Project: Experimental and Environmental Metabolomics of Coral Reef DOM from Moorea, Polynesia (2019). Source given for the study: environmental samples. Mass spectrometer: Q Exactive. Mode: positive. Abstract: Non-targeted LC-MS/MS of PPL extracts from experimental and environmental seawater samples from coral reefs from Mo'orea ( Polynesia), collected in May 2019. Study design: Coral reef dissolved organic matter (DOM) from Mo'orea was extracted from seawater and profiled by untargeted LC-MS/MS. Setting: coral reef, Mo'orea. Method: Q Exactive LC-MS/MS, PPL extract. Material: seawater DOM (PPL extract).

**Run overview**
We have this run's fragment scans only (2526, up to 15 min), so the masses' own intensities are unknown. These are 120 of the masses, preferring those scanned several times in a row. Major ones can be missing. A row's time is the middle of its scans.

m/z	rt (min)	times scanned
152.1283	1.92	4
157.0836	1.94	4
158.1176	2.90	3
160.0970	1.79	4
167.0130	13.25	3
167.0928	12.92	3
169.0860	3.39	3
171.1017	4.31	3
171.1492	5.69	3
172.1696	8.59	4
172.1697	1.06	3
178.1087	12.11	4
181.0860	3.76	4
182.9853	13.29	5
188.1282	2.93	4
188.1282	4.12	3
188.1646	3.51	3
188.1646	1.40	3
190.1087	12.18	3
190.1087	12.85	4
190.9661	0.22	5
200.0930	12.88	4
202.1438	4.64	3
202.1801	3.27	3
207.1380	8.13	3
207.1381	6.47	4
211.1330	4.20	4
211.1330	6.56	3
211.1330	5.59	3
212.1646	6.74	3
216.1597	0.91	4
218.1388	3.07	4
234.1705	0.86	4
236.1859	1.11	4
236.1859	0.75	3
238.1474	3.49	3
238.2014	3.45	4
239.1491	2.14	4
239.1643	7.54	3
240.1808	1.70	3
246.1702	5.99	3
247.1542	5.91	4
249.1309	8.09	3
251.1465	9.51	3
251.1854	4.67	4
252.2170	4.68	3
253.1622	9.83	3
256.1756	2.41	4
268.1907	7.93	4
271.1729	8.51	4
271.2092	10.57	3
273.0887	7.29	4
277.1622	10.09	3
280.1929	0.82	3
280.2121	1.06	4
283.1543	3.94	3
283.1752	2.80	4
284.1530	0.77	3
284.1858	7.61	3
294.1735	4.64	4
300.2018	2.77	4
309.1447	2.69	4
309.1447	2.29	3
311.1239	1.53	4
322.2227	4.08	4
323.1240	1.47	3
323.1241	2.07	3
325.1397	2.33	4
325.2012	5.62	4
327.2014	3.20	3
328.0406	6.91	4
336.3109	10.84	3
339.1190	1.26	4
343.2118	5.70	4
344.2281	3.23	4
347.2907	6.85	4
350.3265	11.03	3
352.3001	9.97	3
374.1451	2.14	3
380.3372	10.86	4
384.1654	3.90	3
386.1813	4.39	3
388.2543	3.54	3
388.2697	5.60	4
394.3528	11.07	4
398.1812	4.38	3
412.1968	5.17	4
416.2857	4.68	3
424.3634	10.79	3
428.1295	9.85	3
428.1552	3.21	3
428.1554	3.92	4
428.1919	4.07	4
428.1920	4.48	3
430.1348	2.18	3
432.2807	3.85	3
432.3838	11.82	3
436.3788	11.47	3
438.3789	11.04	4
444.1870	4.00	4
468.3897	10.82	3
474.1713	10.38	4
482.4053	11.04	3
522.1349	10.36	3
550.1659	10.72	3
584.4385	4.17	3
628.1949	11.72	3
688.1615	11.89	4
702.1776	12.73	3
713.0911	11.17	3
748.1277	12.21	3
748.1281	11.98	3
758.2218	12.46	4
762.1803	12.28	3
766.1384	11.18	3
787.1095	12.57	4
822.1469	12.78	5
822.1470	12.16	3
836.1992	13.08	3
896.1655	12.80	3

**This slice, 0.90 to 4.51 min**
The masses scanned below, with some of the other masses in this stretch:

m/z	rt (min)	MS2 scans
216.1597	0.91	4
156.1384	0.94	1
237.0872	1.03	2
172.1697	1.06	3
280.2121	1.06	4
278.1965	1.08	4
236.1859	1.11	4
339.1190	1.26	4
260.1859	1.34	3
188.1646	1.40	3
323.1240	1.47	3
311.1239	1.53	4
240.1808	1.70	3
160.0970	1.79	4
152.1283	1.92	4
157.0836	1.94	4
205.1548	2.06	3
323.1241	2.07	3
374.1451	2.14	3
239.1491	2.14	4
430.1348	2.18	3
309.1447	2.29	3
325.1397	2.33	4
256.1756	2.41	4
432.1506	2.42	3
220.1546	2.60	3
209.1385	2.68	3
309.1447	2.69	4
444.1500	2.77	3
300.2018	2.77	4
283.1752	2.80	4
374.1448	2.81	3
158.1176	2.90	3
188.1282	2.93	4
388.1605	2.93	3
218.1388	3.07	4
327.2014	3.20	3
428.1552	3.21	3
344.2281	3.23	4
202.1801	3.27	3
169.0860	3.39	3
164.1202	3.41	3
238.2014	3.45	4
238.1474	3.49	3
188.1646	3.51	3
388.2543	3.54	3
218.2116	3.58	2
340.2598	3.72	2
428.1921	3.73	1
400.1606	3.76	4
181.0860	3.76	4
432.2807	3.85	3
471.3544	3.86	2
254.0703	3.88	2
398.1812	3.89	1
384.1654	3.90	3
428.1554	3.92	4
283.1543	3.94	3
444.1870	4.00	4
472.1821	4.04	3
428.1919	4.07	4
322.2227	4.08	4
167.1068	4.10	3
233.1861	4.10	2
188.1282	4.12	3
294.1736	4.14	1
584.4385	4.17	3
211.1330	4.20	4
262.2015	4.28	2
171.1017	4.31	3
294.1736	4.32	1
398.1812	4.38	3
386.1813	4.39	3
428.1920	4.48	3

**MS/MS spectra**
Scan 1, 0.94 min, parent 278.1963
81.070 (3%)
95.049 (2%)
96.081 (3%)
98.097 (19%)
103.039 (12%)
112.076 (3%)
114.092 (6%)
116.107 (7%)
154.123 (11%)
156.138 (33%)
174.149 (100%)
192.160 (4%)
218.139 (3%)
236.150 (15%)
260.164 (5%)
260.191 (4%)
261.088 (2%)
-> C13H28NO5+; most likely C13H27NO5 as [M+H]+. No structure assigned. Estimated probability 0.88. Likely class: Carboxylic acids and derivatives.
Peak assignments:
98.097 = C6H12N+
103.039 = C4H7O3+
114.092 = C6H12NO+
116.107 = C6H14NO+
156.138 = C9H18NO+
174.149 = C9H20NO2+
236.150 = C10H22NO5+ (loss of C3H6)

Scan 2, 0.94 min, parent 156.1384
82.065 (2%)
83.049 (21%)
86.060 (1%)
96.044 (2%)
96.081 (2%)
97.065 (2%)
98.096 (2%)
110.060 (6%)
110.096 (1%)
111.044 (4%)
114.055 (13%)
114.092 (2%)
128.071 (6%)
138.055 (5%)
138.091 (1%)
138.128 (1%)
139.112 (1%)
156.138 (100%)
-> Composition C9H18NO+; not identified further. May be an in-source fragment.

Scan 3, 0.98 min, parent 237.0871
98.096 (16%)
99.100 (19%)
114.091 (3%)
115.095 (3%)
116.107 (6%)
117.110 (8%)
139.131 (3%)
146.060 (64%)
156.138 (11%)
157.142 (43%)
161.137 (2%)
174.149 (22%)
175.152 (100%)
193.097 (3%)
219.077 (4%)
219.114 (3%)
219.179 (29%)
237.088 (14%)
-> Composition C11H13N2O4+; not identified further. This scan alone may not settle the call.

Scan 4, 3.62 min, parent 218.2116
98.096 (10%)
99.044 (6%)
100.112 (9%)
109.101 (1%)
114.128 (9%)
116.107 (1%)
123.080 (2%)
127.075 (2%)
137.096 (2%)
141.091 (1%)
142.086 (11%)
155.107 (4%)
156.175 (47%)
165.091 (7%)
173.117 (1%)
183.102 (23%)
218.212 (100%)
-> Tentatively 2-[2-(dibutylamino)ethoxy]ethanol, CCCCN(CCCC)CCOCCO or a related isomer (C12H27NO2, [M+H]+). Estimated probability 0.50.
Structure candidates for C12H27NO2 [M+H]+, most likely first:
2-[2-(dibutylamino)ethoxy]ethanol, CCCCN(CCCC)CCOCCO, p=0.22
other, p=0.78
Peak assignments:
98.096 = C6H12N+
100.112 = C6H14N+
114.128 = C7H16N+
156.175 = C10H22N+ (loss of C2H6O2)
218.212 = precursor

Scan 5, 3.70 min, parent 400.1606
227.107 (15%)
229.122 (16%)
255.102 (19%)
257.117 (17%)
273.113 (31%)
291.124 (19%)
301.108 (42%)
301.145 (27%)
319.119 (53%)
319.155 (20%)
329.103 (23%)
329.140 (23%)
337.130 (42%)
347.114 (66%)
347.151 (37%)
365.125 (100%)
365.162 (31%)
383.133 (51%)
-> C18H26NO9+; most likely C18H22O9 as [M+NH4]+. No structure assigned.

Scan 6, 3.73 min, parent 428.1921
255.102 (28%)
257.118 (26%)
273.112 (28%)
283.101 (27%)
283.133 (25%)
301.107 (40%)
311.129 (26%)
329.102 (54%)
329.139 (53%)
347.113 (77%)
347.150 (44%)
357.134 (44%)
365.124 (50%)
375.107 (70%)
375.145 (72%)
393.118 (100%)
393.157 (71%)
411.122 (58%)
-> C20H30NO9+; most likely C20H26O9 as [M+NH4]+. No structure assigned. Estimated probability 0.96.
Peak assignments:
283.133 = C18H19O3+
301.107 = C17H17O5+
311.129 = C19H19O4+
329.102 = C18H17O6+
329.139 = C19H21O5+
347.113 = C18H19O7+
347.150 = C19H23O6+
357.134 = C20H21O6+
365.124 = C18H21O8+
375.145 = C20H23O7+ (loss of 2 H2O + NH3)

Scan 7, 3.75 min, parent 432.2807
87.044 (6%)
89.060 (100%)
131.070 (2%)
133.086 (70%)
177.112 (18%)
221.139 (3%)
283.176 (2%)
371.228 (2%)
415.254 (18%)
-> Likely Nonaethylene glycol, OCCOCCOCCOCCOCCOCCOCCOCCOCCO (C18H38O10, [M+NH4]+). Estimated probability 0.88. Likely class: Organooxygen compounds.
Structure candidates for C18H38O10 [M+NH4]+, most likely first:
Nonaethylene glycol, OCCOCCOCCOCCOCCOCCOCCOCCOCCO, p=0.88
other, p=0.12
Peak assignments:
87.044 = C4H7O2+
89.060 = C4H9O2+ from *CCOCCO
133.086 = C6H13O3+ from *CCOCCOCCO
177.112 = C8H17O4+ from *CCOCCOCCOCCO
415.254 = C18H39O10+ (loss of NH3)

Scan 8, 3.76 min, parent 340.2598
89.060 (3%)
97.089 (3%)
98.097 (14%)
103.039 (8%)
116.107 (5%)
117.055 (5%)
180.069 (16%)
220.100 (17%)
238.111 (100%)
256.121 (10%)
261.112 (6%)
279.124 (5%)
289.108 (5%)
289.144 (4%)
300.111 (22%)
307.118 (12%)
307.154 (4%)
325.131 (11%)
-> Composition C18H34N3O3+; not identified further. This scan alone may not settle the call. Some main peaks are unassigned, so the spectrum may be mixed.

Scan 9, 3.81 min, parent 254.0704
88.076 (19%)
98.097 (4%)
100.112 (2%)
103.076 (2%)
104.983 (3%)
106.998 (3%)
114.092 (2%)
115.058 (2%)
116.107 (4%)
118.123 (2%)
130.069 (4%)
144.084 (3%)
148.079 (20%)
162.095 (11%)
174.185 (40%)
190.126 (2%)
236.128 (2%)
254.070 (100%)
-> Fragments with one fitting formula: 118.123 C6H16NO+, 116.107 C6H14NO+, 114.092 C6H12NO+, 98.097 C6H12N+, 88.076 C4H10NO+. No confident formula. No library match.

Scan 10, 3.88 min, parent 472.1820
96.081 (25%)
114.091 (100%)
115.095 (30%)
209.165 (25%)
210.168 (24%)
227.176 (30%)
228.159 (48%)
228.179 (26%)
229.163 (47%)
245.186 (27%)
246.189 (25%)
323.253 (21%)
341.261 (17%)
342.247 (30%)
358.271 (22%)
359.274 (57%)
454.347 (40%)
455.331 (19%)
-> Composition C21H30NO11+; not identified further.

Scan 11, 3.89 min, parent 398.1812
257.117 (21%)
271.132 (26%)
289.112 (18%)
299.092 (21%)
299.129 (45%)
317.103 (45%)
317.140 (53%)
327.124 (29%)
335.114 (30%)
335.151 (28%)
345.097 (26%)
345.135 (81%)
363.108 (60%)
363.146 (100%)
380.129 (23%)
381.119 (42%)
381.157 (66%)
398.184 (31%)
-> Composition C19H28NO8+; not identified further. This scan alone may not settle the call.

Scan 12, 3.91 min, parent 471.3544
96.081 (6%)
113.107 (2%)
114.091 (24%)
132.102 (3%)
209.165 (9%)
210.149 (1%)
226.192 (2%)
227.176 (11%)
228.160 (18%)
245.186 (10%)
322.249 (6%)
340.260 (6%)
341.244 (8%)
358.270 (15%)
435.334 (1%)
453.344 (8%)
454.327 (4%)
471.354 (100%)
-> Tentatively NCCCCCC(=O)NCCCCCC(=O)NCCCCCC(=O)NCCCCCC(=O)O (C24H46N4O5, [M+H]+). Estimated probability 0.60. Likely class: Fatty Acyls.
Structure candidates for C24H46N4O5 [M+H]+, most likely first:
NCCCCCC(=O)NCCCCCC(=O)NCCCCCC(=O)NCCCCCC(=O)O, p=0.60
other, p=0.40
Peak assignments:
96.081 = C6H10N+
113.107 = C6H13N2+
114.091 = C6H12NO+
132.102 = C6H14NO2+
209.165 = C12H21N2O+
210.149 = C12H20NO2+
226.192 = C12H24N3O+
227.176 = C12H23N2O2+
228.160 = C12H22NO3+
245.186 = C12H25N2O3+
322.249 = C18H32N3O2+
340.260 = C18H34N3O3+
341.244 = C18H33N2O4+
358.270 = C18H36N3O4+
435.334 = C24H43N4O3+ (loss of 2 H2O)
453.344 = C24H45N4O4+ (loss of H2O)
454.327 = C24H44N3O5+ (loss of NH3)
471.354 = precursor

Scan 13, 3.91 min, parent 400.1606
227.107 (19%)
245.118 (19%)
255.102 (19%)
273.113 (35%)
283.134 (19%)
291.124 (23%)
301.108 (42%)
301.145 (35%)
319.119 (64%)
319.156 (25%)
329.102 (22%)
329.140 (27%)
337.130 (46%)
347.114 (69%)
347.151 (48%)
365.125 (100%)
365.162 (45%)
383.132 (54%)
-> C18H26NO9+; most likely C18H22O9 as [M+NH4]+. No structure assigned. Estimated probability 0.99.
Peak assignments:
227.107 = C15H15O2+
245.118 = C15H17O3+
255.102 = C16H15O3+
273.113 = C16H17O4+
291.124 = C16H19O5+
301.108 = C17H17O5+
319.119 = C17H19O6+
329.102 = C18H17O6+
347.114 = C18H19O7+ (loss of 2 H2O + NH3)

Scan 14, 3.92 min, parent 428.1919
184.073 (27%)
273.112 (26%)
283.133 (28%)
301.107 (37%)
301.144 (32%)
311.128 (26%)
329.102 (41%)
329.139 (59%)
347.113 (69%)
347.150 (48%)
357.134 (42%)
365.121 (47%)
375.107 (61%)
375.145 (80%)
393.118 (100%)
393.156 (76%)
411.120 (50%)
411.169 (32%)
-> C20H30NO9+; most likely C20H26O9 as [M+NH4]+. No structure assigned. Estimated probability 0.96.
Peak assignments:
283.133 = C18H19O3+
301.107 = C17H17O5+
301.144 = C18H21O4+
311.128 = C19H19O4+
329.102 = C18H17O6+
329.139 = C19H21O5+
347.113 = C18H19O7+
347.150 = C19H23O6+
357.134 = C20H21O6+
375.145 = C20H23O7+ (loss of 2 H2O + NH3)

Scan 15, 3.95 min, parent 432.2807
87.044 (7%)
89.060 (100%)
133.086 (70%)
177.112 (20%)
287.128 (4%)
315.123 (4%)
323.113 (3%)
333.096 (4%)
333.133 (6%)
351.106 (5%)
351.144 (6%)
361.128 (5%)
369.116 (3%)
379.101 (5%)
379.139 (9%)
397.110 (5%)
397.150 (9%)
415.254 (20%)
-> Likely Nonaethylene glycol, OCCOCCOCCOCCOCCOCCOCCOCCOCCO or a close isomer (C18H38O10, [M+NH4]+). Estimated probability 0.85. Likely class: Organooxygen compounds.
Structure candidates for C18H38O10 [M+NH4]+, most likely first:
Nonaethylene glycol, OCCOCCOCCOCCOCCOCCOCCOCCOCCO, p=0.47
other, p=0.53
Peak assignments:
87.044 = C4H7O2+
89.060 = C4H9O2+
133.086 = C6H13O3+
177.112 = C8H17O4+
415.254 = C18H39O10+ (loss of NH3)

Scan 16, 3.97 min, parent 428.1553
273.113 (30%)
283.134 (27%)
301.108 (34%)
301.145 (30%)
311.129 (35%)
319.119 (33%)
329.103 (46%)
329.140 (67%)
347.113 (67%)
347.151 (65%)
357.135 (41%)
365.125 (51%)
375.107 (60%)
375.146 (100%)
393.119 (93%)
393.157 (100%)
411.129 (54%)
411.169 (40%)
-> Composition C19H26NO10+; not identified further. Estimated probability 0.99.
Peak assignments:
273.113 = C16H17O4+
301.108 = C17H17O5+
329.103 = C18H17O6+
347.113 = C18H19O7+
365.125 = C18H21O8+ (loss of CH5NO2)
375.107 = C19H19O8+ (loss of 2 H2O + NH3)
393.119 = C19H21O9+ (loss of H2O + NH3)
411.129 = C19H23O10+ (loss of NH3)

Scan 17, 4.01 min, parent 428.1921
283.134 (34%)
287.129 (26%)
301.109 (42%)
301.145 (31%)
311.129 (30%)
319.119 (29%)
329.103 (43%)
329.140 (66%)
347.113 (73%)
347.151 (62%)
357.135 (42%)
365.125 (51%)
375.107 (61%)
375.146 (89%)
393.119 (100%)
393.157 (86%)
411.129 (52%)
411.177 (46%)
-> Composition C20H30NO9+; not identified further.

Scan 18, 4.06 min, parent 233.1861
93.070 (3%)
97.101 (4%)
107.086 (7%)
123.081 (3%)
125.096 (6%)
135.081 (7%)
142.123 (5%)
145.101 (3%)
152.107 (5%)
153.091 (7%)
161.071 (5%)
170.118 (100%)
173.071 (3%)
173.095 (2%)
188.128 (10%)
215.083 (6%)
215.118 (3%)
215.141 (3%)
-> C11H25N2O3+; most likely C11H21NO3 as [M+NH4]+. No structure assigned. Estimated probability 0.85.
Structure candidates for C11H21NO3 [M+NH4]+, most likely first:
ethyl 9-amino-9-oxononanoate, CCOC(=O)CCCCCCCC(N)=O, p=0.11
other, p=0.89
Peak assignments:
107.086 = C8H11+
125.096 = C8H13O+
142.123 = C8H16NO+ (loss of C3H9NO2)
152.107 = C9H14NO+
170.118 = C9H16NO2+
188.128 = C9H18NO3+ (loss of C2H7N)

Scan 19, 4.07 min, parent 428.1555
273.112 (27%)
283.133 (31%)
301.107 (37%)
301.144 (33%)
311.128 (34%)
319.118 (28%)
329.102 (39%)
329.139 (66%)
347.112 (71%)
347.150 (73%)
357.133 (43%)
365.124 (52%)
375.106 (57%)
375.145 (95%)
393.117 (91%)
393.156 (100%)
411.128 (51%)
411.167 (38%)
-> C19H26NO10+; most likely C19H22O10 as [M+NH4]+. No structure assigned. Estimated probability 0.91.
Peak assignments:
273.112 = C16H17O4+
283.133 = C18H19O3+
301.107 = C17H17O5+
301.144 = C18H21O4+
319.118 = C17H19O6+
329.102 = C18H17O6+
347.112 = C18H19O7+
365.124 = C18H21O8+ (loss of CH5NO2)
411.128 = C19H23O10+ (loss of NH3)

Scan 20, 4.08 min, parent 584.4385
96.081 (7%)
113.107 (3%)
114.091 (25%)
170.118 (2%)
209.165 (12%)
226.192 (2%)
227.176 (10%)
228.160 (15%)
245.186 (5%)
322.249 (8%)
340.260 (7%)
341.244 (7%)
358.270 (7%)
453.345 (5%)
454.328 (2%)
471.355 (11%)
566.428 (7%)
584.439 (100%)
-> Likely NCCCCCC(=O)NCCCCCC(=O)NCCCCCC(=O)NCCCCCC(=O)NCCCCCC(=O)O (C30H57N5O6, [M+H]+). Estimated probability 0.80. Likely class: Fatty Acyls.
Structure candidates for C30H57N5O6 [M+H]+, most likely first:
NCCCCCC(=O)NCCCCCC(=O)NCCCCCC(=O)NCCCCCC(=O)NCCCCCC(=O)O, p=0.80
other, p=0.20
Peak assignments:
96.081 = C6H10N+
113.107 = C6H13N2+
114.091 = C6H12NO+ from *C(=O)CCCCCN
170.118 = C9H16NO2+
209.165 = C12H21N2O+
226.192 = C12H24N3O+
227.176 = C12H23N2O2+ from *C(=O)CCCCCNC(=O)CCCCCN
228.160 = C12H22NO3+ from *CCCCCC(=O)NCCCCCC(=O)O
245.186 = C12H25N2O3+ from *NCCCCCC(=O)NCCCCCC(=O)O
322.249 = C18H32N3O2+
340.260 = C18H34N3O3+ from *C(=O)CCCCCNC(=O)CCCCCNC(=O)CCCCCN
341.244 = C18H33N2O4+ from *CCCCCC(=O)NCCCCCC(=O)NCCCCCC(=O)O
358.270 = C18H36N3O4+ from *NCCCCCC(=O)NCCCCCC(=O)NCCCCCC(=O)O
454.328 = C24H44N3O5+ from *CCCCCC(=O)NCCCCCC(=O)NCCCCCC(=O)NCCCCCC(=O)O
471.355 = C24H47N4O5+ from *NCCCCCC(=O)NCCCCCC(=O)NCCCCCC(=O)NCCCCCC(=O)O
566.428 = C30H56N5O5+ (loss of H2O)
584.439 = precursor

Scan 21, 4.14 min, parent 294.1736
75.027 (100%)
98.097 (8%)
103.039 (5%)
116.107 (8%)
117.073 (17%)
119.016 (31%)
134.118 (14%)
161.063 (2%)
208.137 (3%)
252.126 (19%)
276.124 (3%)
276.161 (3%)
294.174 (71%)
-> Best ion formula, uncertain: C13H28NO4S+. This scan alone may not settle the call. Estimated probability 0.74.
Peak assignments:
75.027 = C3H7S+
98.097 = C6H12N+
103.039 = C4H7O3+
116.107 = C6H14NO+
117.073 = C6H13S+
119.016 = C4H7O2S+
134.118 = C6H16NO2+
252.126 = C10H22NO4S+ (loss of C3H6)
294.174 = precursor

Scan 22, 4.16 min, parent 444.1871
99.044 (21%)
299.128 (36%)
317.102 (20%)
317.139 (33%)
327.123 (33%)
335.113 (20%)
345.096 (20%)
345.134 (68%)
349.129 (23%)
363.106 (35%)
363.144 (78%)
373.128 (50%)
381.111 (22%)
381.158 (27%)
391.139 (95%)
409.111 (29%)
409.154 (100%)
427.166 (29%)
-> C20H30NO10+; most likely C20H26O10 as [M+NH4]+. No structure assigned. Estimated probability 0.97.
Peak assignments:
99.044 = C5H7O2+
299.128 = C18H19O4+
317.102 = C17H17O6+
317.139 = C18H21O5+
327.123 = C19H19O5+
335.113 = C17H19O7+
345.134 = C19H21O6+
349.129 = C18H21O7+
363.144 = C19H23O7+
373.128 = C20H21O7+
391.139 = C20H23O8+ (loss of 2 H2O + NH3)

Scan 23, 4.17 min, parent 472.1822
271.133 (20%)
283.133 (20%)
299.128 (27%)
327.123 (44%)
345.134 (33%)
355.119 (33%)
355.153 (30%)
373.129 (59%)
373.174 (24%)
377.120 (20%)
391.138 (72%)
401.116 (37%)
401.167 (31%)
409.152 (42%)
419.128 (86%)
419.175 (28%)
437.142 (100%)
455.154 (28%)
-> Composition C21H30NO11+; not identified further. Estimated probability 1.00.
Peak assignments:
271.133 = C17H19O3+
283.133 = C18H19O3+
299.128 = C18H19O4+
327.123 = C19H19O5+
345.134 = C19H21O6+
355.119 = C20H19O6+
373.129 = C20H21O7+
373.174 = C17H27NO8+•
391.138 = C20H23O8+
401.167 = C18H27NO9+•
455.154 = C21H27O11+ (loss of NH3)

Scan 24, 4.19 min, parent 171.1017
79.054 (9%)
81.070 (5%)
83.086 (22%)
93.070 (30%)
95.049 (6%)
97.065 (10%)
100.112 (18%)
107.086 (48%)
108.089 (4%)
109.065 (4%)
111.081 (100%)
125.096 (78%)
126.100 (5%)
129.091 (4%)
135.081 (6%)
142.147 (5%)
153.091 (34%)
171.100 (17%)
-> C9H15O3+; most likely C9H14O3 as [M+H]+. No structure assigned. Estimated probability 0.89. Likely class: Lactones.
Peak assignments:
79.054 = C6H7+ (loss of C3H8O3)
81.070 = C6H9+ (loss of C3H6O3)
83.086 = C6H11+ (loss of C3H4O3)
93.070 = C7H9+ (loss of C2H6O3)
95.049 = C6H7O+ (loss of C3H8O2)
97.065 = C6H9O+ (loss of C3H6O2)
107.086 = C8H11+ (loss of CH2O2 + H2O)
111.081 = C7H11O+ (loss of C2H4O2)
125.096 = C8H13O+ (loss of CH2O2)
129.091 = C7H13O2+ (loss of C2H2O)
135.081 = C9H11O+ (loss of 2 H2O)
153.091 = C9H13O2+ (loss of H2O)
171.100 = precursor

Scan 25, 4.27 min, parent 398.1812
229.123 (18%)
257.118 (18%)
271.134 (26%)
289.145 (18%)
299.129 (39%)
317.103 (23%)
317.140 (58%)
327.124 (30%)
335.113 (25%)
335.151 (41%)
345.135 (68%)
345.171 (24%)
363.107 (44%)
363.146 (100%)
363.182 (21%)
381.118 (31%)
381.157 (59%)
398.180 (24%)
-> C19H28NO8+; most likely C19H24O8 as [M+NH4]+. No structure assigned.

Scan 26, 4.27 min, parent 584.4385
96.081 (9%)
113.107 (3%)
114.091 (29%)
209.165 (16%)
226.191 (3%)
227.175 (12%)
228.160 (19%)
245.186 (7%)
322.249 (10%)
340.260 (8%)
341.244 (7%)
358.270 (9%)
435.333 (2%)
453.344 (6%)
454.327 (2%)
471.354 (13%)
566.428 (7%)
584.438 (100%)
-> Likely NCCCCCC(=O)NCCCCCC(=O)NCCCCCC(=O)NCCCCCC(=O)NCCCCCC(=O)O (C30H57N5O6, [M+H]+). Estimated probability 0.80. Likely class: Fatty Acyls.
Structure candidates for C30H57N5O6 [M+H]+, most likely first:
NCCCCCC(=O)NCCCCCC(=O)NCCCCCC(=O)NCCCCCC(=O)NCCCCCC(=O)O, p=0.80
other, p=0.20
Peak assignments:
96.081 = C6H10N+
113.107 = C6H13N2+
114.091 = C6H12NO+ from *C(=O)CCCCCN
209.165 = C12H21N2O+
226.191 = C12H24N3O+
227.175 = C12H23N2O2+ from *C(=O)CCCCCNC(=O)CCCCCN
228.160 = C12H22NO3+ from *CCCCCC(=O)NCCCCCC(=O)O
245.186 = C12H25N2O3+ from *NCCCCCC(=O)NCCCCCC(=O)O
322.249 = C18H32N3O2+
340.260 = C18H34N3O3+ from *C(=O)CCCCCNC(=O)CCCCCNC(=O)CCCCCN
341.244 = C18H33N2O4+ from *CCCCCC(=O)NCCCCCC(=O)NCCCCCC(=O)O
358.270 = C18H36N3O4+ from *NCCCCCC(=O)NCCCCCC(=O)NCCCCCC(=O)O
435.333 = C24H43N4O3+
453.344 = C24H45N4O4+ from *C(=O)CCCCCNC(=O)CCCCCNC(=O)CCCCCNC(=O)CCCCCN
454.327 = C24H44N3O5+ from *CCCCCC(=O)NCCCCCC(=O)NCCCCCC(=O)NCCCCCC(=O)O
471.354 = C24H47N4O5+ from *NCCCCCC(=O)NCCCCCC(=O)NCCCCCC(=O)NCCCCCC(=O)O
566.428 = C30H56N5O5+ (loss of H2O)
584.438 = precursor

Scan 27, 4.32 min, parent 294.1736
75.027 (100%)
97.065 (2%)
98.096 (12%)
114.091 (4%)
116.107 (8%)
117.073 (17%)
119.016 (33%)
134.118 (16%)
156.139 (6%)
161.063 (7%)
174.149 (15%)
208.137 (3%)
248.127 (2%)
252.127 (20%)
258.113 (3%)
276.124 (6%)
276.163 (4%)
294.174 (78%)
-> Best ion formula, uncertain: C13H28NO4S+. Estimated probability 0.75.
Peak assignments:
75.027 = C3H7S+
98.096 = C6H12N+
116.107 = C6H14NO+
117.073 = C6H13S+
119.016 = C4H7O2S+
134.118 = C6H16NO2+
156.139 = C9H18NO+
161.063 = C7H13O2S+
174.149 = C9H20NO2+
252.127 = C10H22NO4S+ (loss of C3H6)
294.174 = precursor

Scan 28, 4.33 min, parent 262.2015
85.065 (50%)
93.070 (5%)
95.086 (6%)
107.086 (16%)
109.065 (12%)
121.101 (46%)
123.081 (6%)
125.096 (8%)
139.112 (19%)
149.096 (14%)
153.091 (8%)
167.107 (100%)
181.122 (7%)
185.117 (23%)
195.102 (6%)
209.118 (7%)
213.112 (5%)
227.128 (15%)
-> C13H28NO4+; most likely C13H24O4 as [M+NH4]+. No structure assigned. Estimated probability 0.79.
Peak assignments:
85.065 = C5H9O+
93.070 = C7H9+
95.086 = C7H11+
107.086 = C8H11+
109.065 = C7H9O+
121.101 = C9H13+
123.081 = C8H11O+
125.096 = C8H13O+
139.112 = C9H15O+
149.096 = C10H13O+
167.107 = C10H15O2+
181.122 = C11H17O2+
185.117 = C10H17O3+

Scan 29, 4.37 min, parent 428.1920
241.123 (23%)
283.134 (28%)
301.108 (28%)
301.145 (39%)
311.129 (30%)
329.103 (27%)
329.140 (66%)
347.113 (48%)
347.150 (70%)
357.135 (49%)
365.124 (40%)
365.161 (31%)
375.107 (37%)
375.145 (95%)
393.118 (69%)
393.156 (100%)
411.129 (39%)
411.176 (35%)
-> C20H30NO9+; most likely C20H26O9 as [M+NH4]+. No structure assigned.

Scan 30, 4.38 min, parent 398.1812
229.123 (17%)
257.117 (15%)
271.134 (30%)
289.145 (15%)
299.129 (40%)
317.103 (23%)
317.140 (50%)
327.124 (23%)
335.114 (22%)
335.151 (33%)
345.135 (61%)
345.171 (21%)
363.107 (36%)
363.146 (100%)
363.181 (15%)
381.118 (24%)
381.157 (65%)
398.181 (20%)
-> C19H28NO8+; most likely C19H24O8 as [M+NH4]+. No structure assigned.

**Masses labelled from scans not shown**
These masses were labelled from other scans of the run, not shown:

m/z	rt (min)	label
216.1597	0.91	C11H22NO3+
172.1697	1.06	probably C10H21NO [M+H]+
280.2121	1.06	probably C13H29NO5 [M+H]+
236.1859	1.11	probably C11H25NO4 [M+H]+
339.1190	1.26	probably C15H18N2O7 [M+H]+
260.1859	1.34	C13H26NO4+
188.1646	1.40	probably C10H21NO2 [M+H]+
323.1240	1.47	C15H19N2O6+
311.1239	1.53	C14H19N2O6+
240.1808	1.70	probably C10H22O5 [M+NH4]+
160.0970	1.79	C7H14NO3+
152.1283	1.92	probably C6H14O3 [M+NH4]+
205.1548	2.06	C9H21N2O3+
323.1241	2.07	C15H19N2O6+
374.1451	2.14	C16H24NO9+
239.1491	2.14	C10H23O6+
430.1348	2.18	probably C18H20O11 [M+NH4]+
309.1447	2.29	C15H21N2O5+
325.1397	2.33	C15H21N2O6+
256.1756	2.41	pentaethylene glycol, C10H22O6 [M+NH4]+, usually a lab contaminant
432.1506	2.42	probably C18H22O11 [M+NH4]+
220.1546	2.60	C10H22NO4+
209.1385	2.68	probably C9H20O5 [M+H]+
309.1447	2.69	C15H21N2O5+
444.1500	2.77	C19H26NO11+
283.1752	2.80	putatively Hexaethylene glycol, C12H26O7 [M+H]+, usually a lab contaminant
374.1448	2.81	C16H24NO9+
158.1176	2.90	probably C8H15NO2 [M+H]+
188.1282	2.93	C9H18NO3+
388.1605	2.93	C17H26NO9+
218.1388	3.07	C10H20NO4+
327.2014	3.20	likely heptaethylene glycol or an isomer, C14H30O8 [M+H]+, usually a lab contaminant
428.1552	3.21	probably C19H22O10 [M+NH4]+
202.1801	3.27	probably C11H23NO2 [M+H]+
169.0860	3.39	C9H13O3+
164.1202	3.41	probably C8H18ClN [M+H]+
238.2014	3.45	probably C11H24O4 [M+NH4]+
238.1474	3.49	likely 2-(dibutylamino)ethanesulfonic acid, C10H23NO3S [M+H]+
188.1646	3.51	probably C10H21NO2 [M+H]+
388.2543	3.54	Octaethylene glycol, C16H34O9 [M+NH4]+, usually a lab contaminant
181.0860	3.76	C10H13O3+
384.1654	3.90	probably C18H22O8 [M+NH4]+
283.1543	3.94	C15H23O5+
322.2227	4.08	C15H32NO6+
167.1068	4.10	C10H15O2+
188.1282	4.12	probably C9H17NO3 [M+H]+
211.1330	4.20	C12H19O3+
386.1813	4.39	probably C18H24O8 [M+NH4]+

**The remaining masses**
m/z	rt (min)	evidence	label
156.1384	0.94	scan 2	probably C9H18NO+
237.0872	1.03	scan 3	probably C11H13N2O4+
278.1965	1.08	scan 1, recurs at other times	probably C13H27NO5 [M+H]+ (perhaps background, or a peak's tail)
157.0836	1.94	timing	probably [M+Na]+ of the molecule that gives 152.1283 (C6H14O3)
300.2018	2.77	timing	probably [M+NH4]+ of the molecule that gives 283.1752 (putatively Hexaethylene glycol), usually a lab contaminant
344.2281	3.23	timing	probably [M+NH4]+ of the molecule that gives 327.2014 (likely heptaethylene glycol or an isomer), usually a lab contaminant
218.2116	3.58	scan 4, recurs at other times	tentatively 2-[2-(dibutylamino)ethoxy]ethanol or an isomer, C12H27NO2 [M+H]+ (perhaps background, or a peak's tail)
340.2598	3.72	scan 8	probably C18H34N3O3+ (the spectrum may be mixed)
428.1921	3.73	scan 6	probably C20H26O9 [M+NH4]+
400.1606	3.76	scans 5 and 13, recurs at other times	probably C18H22O9 [M+NH4]+ (perhaps background, or a peak's tail)
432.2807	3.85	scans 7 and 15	likely Nonaethylene glycol, C18H38O10 [M+NH4]+, usually a lab contaminant
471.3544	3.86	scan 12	tentatively NCCCCCC(=O)NCCCCCC(=O)NCCCCCC(=O)NCCCCCC(=O)O, C24H46N4O5 [M+H]+, usually a lab contaminant
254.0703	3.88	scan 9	not assigned
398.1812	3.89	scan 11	probably C19H28NO8+
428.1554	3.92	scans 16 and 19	probably C19H22O10 [M+NH4]+
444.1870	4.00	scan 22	probably C20H26O10 [M+NH4]+
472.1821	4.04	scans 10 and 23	probably C21H30NO11+
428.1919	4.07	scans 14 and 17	probably C20H26O9 [M+NH4]+
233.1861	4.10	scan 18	probably C11H21NO3 [M+NH4]+
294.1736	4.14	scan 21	tentatively C13H28NO4S+
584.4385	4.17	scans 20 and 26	likely NCCCCCC(=O)NCCCCCC(=O)NCCCCCC(=O)NCCCCCC(=O)NCCCCCC(=O)O, C30H57N5O6 [M+H]+, usually a lab contaminant
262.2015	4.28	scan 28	probably C13H24O4 [M+NH4]+
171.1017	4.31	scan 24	probably C9H14O3 [M+H]+
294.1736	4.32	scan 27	tentatively C13H28NO4S+
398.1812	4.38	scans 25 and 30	probably C19H24O8 [M+NH4]+
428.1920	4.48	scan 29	probably C20H26O9 [M+NH4]+

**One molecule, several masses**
- At 1.92 min, 2 masses probably come from one molecule, C6H14O3: 152.1283 [M+NH4]+ and 157.0836 [M+Na]+.
- At 2.80 min, 2 masses probably come from one molecule, putatively Hexaethylene glycol (C12H26O7), usually a lab contaminant: 283.1752 [M+H]+ and 300.2018 [M+NH4]+.
- At 3.20 min, 2 masses probably come from one molecule, likely heptaethylene glycol or an isomer (C14H30O8), usually a lab contaminant: 327.2014 [M+H]+ and 344.2281 [M+NH4]+.